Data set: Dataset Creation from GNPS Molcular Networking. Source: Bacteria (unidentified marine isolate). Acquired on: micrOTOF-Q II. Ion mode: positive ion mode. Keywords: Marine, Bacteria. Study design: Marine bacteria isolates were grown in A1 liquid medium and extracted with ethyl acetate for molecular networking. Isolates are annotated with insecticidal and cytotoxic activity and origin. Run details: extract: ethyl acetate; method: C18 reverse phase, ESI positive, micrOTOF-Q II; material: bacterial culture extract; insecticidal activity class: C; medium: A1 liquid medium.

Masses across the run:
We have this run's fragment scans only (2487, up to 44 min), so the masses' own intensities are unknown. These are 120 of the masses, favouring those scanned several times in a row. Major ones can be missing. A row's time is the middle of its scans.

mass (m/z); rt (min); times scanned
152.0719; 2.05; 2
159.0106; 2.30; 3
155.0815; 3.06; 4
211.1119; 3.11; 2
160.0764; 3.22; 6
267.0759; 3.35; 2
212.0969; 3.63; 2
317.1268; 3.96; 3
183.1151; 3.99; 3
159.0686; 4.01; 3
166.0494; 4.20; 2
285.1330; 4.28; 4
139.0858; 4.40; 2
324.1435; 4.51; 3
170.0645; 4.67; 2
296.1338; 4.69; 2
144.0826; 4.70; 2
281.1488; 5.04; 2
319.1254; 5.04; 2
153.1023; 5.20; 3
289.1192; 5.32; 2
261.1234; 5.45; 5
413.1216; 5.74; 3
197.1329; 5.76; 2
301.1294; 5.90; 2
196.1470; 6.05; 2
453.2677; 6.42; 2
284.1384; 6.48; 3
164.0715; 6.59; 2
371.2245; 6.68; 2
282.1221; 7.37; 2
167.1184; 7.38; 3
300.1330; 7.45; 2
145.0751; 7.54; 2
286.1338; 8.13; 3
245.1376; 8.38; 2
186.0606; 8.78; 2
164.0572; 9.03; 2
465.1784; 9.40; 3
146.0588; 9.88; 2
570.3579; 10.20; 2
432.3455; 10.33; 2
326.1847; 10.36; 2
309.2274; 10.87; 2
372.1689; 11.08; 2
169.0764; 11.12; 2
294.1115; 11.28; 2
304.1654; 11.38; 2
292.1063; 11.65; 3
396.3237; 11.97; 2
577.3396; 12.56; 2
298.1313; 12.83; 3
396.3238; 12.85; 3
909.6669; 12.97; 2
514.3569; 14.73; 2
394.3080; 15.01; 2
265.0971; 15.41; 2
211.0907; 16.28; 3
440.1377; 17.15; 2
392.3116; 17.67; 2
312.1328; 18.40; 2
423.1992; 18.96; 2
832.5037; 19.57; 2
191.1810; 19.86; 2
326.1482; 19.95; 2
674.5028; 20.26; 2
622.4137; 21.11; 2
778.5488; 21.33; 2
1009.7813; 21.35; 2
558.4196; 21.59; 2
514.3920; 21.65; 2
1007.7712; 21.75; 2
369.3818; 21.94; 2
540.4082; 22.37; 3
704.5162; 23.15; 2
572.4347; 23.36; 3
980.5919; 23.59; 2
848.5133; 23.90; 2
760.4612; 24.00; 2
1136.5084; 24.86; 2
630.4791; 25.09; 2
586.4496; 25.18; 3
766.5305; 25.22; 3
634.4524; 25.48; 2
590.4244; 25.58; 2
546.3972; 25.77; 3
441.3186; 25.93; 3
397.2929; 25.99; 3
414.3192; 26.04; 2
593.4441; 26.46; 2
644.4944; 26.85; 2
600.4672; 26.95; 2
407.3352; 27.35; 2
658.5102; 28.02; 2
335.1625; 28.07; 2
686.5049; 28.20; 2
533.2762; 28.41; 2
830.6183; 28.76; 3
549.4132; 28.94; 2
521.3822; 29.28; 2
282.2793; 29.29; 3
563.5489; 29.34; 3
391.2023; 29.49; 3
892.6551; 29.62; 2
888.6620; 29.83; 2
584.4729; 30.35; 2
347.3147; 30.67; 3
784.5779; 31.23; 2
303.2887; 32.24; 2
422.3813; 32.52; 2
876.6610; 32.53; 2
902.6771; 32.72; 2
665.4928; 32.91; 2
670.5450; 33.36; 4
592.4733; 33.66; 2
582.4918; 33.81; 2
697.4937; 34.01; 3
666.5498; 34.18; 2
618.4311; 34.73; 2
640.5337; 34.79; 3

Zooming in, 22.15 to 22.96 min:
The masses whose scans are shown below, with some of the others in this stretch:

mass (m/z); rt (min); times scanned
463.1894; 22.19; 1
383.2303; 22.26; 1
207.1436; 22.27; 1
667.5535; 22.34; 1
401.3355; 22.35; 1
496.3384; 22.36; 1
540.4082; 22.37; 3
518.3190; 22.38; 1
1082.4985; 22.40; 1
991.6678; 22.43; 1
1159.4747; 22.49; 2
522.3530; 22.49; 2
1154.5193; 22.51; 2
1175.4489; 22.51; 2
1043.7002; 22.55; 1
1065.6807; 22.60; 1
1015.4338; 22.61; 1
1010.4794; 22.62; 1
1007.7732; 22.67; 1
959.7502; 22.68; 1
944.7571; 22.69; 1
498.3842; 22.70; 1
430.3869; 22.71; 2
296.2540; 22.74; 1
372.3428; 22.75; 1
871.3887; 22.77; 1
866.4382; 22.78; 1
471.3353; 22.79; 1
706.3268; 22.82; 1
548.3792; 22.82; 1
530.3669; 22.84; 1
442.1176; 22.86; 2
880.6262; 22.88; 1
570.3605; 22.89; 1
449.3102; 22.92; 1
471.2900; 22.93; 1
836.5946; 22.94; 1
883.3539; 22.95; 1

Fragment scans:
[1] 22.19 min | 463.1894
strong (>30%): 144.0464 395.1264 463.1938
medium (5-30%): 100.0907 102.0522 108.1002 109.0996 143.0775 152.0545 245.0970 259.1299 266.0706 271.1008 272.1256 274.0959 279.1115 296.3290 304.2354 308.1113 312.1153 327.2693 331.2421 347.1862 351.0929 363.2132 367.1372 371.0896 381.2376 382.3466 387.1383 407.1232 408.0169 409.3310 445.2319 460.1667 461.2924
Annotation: Precursor loses C4H8 to 407.1232, C5H8 to 395.1264.

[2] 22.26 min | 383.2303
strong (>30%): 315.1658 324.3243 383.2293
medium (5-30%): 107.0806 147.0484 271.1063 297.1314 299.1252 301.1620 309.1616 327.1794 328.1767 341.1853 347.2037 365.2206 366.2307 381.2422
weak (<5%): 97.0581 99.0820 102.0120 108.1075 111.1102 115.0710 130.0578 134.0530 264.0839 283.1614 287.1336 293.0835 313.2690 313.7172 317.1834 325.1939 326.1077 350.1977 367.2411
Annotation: Precursor loses H2O to 365.2206, C5H8 to 315.1658.

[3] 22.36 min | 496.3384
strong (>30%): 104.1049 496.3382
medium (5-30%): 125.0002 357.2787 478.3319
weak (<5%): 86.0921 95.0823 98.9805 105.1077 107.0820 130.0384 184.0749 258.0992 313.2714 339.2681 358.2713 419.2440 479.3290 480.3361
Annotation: Ion formula C24H51NO7P+; adduct and structure open. Class: Glycerophospholipids.
Peak assignments: 104.1049 = C5H14NO+; 125.0002 = C2H6O4P+; 184.0749 = C12H10NO+; 313.2714 = C19H37O3+; 478.3319 = C24H49NO6P+ loss of H2O; 496.3382 = C24H51NO7P+ (precursor)

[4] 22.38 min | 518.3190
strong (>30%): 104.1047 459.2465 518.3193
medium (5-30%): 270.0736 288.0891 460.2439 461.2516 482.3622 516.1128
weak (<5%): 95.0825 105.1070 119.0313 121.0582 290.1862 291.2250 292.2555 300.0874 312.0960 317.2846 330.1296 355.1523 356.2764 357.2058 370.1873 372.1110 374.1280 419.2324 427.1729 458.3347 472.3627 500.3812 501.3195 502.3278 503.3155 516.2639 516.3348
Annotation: Probably LPC 16:0, C24H50NO7P, as [M+Na]+.
Peak assignments: 104.1047 = C5H14NO+; 459.2465 = C21H41NaO7P+ loss of C3H9N; 460.2439 = C20H40NNaO7P+ loss of C4H10; 518.3193 = C24H50NNaO7P+ (precursor)

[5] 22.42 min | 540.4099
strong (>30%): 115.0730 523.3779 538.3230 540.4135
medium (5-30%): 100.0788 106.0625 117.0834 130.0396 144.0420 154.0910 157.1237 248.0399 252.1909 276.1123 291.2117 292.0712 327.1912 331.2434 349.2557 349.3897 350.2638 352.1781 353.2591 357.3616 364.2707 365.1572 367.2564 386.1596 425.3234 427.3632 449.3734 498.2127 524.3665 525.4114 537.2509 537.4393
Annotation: Precursor loses NH3 to 523.3779.

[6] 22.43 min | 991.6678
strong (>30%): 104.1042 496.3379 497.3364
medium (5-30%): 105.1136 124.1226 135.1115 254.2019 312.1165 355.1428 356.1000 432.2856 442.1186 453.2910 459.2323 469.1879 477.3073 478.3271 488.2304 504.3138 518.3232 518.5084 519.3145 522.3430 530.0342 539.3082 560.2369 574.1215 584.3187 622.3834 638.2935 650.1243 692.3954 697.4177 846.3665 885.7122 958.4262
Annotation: Appears at about the same time as scan 4, and together they fit one molecule, C24H50NO7P, as [M+Na]+ there and [2M+H]+ here. Tentatively the lipid LPC 16:0 (C24H50NO7P, [2M+H]+). Another ion of the same compound would help confirm this.
Peak assignments: 135.1115 = C5H15N2O2+

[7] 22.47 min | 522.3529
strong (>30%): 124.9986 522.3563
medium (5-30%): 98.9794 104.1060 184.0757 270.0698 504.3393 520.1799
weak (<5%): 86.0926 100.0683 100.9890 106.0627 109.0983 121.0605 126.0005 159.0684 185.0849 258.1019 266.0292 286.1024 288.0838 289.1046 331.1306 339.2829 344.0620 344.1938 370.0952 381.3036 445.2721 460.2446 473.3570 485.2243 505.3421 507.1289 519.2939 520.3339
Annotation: Ion formula C26H53NO7P+; adduct and structure open. Class: Glycerophospholipids.
Peak assignments: 104.1060 = C5H14NO+; 124.9986 = C2H6O4P+; 184.0757 = C12H10NO+; 270.0698 = C8H17NO7P+; 504.3393 = C26H51NO6P+ loss of H2O; 522.3563 = C26H53NO7P+ (precursor)

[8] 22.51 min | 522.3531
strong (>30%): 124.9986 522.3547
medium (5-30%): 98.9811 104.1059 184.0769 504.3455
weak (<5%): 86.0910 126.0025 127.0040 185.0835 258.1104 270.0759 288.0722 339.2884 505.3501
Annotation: C26H52NO7P, [M+H]+: LPC 18:1 or an isomer (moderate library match). Double-bond position and branching are not determined.
Peak assignments: 104.1059 = C5H14NO+; 124.9986 = C2H6O4P+; 184.0769 = C12H10NO+; 339.2884 = C21H39O3+; 504.3455 = C26H51NO6P+ loss of H2O; 522.3547 = C26H53NO7P+ (precursor)

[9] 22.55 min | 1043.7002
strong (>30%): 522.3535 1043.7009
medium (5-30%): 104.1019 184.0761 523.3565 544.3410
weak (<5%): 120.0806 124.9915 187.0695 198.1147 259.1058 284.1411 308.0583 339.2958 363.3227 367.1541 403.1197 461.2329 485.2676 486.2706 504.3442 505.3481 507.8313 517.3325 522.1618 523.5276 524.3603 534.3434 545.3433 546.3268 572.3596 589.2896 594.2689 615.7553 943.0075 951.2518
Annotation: Elutes with scan 8, and together they fit one molecule, C26H52NO7P, as [M+H]+ there and [2M+H]+ here. The ion is then C52H105N2O14P2+.

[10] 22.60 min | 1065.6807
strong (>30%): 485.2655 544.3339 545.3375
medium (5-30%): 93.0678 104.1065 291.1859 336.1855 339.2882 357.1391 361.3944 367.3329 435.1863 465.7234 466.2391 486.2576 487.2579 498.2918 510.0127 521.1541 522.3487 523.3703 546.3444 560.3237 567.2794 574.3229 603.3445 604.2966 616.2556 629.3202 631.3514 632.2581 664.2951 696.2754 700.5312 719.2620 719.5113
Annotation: Ion formula C52H104N2NaO14P2+; adduct and structure open. Another ion of the same compound would help confirm this. Some main peaks are unassigned, so the spectrum may be mixed.

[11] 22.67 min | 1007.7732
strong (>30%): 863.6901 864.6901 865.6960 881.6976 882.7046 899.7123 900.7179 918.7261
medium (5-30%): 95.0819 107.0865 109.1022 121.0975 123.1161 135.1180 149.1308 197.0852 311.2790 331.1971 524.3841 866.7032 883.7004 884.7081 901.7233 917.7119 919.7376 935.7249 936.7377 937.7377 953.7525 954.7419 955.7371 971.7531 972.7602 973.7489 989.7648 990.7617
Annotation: Precursor loses H2O to 989.7648, 2 H2O to 971.7531. Fragments with one fitting formula: 135.1180 C10H15+, 109.1022 C8H13+, 107.0865 C8H11+.

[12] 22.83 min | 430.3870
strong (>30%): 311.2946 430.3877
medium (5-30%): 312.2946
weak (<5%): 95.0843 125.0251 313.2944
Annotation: [M]+ of C25H52NO4; a weak lead is bis(2-hydroxyethyl)-methyl-(2-octadecanoyloxyethyl)azanium, CCCCCCCCCCCCCCCCCC(=O)OCC[N+](C)(CCO)CCO or something close to it.
Peak assignments: 311.2946 = C20H39O2+; 430.3877 = C25H52NO4+ (precursor)

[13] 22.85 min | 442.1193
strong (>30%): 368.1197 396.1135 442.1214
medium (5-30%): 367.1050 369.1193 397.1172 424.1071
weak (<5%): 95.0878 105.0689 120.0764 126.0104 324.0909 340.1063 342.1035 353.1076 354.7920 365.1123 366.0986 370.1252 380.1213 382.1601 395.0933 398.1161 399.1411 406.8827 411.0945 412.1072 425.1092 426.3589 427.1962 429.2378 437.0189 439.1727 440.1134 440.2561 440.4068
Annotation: Precursor loses H2O to 424.1071, CH2O2 to 396.1135, C2H2O3 to 368.1197.

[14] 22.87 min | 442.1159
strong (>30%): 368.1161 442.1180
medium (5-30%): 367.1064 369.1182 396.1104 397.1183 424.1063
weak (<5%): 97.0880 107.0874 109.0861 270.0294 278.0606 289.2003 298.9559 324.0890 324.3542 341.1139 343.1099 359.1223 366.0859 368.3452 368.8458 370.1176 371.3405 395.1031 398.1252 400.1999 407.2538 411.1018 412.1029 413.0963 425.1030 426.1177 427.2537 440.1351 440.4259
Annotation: Ranked ion formulas (unconfirmed): C19H24NO9S+, score 0.29; C20H20ClF3N3O3+, score 0.10. Precursor loses H2O to 424.1063, CH2O2 to 396.1104, C2H2O3 to 368.1161.

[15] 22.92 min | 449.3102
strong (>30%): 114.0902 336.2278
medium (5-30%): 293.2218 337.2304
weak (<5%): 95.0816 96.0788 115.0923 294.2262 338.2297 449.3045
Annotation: [M+H]+ of C24H40N4O4; a weak lead is CC1(C)CC(NC(=O)N2CCCCCC2=O)CC(C)(CNC(=O)N2CCCCCC2=O)C1 or something close to it. Class: Azepanes.
Candidates for C24H40N4O4 [M+H]+, with the chance of each: CC1(C)CC(NC(=O)N2CCCCCC2=O)CC(C)(CNC(=O)N2CCCCCC2=O)C1 (30%); none of these (70%)
Peak assignments: 96.0788 = C6H10N+; 114.0902 = C6H12NO+

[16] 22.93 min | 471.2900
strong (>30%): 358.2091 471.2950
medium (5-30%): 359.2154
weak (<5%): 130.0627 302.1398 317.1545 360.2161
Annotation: Appears at about the same time as scan 15, and the two masses fit one molecule, C24H40N4O4, as [M+H]+ there and [M+Na]+ here. That would make the ion C24H40N4NaO4+.

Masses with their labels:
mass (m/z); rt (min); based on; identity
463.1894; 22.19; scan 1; unknown
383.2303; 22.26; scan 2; unknown
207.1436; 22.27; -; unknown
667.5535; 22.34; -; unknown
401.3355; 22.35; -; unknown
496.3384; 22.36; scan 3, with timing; probably [M+H]+ of the molecule that gives 518.3190 (likely LPC 16:0)
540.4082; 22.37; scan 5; unknown
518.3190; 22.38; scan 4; likely LPC 16:0, C24H50NO7P [M+Na]+
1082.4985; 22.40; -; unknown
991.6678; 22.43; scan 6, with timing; probably [2M+H]+ of the molecule that gives 518.3190 (likely LPC 16:0)
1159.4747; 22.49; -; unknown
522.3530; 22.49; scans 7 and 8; tentatively LPC 18:1 or an isomer, C26H52NO7P [M+H]+
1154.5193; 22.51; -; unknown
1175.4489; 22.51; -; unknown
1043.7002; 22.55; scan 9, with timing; probably [2M+H]+ of the molecule that gives 522.3530 (tentatively LPC 18:1 or an isomer)
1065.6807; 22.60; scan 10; probably C52H104N2NaO14P2+ (the spectrum may be mixed)
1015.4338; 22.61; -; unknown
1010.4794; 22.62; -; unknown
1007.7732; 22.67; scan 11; unknown
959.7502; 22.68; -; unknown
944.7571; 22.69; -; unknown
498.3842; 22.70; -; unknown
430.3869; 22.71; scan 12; tentatively bis(2-hydroxyethyl)-methyl-(2-octadecanoyloxyethyl)azanium or an isomer, C25H52NO4 [M]+, usually a lab contaminant
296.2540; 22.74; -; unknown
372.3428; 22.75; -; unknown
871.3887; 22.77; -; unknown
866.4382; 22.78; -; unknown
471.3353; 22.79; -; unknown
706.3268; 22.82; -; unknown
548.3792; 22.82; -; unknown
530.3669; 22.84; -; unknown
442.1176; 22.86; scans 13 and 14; unknown
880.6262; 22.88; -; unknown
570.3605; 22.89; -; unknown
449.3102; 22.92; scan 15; tentatively CC1(C)CC(NC(=O)N2CCCCCC2=O)CC(C)(CNC(=O)N2CCCCCC2=O)C1 or an isomer, C24H40N4O4 [M+H]+, usually a lab contaminant
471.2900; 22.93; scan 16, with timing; probably [M+Na]+ of the molecule that gives 449.3102 (C24H40N4O4), usually a lab contaminant
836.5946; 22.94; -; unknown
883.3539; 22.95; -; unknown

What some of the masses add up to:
- At 22.38 min, 3 masses probably come from one molecule, likely LPC 16:0 (C24H50NO7P): 518.3190 [M+Na]+, 496.3384 [M+H]+ and 991.6678 [2M+H]+.
- At 22.49 min, 2 masses probably come from one molecule, tentatively LPC 18:1 or an isomer (C26H52NO7P): 522.3530 [M+H]+ and 1043.7002 [2M+H]+.
- At 22.92 min, 2 masses probably come from one molecule, tentatively CC1(C)CC(NC(=O)N2CCCCCC2=O)CC(C)(CNC(=O)N2CCCCCC2=O)C1 or an isomer (C24H40N4O4), usually a lab contaminant: 449.3102 [M+H]+ and 471.2900 [M+Na]+.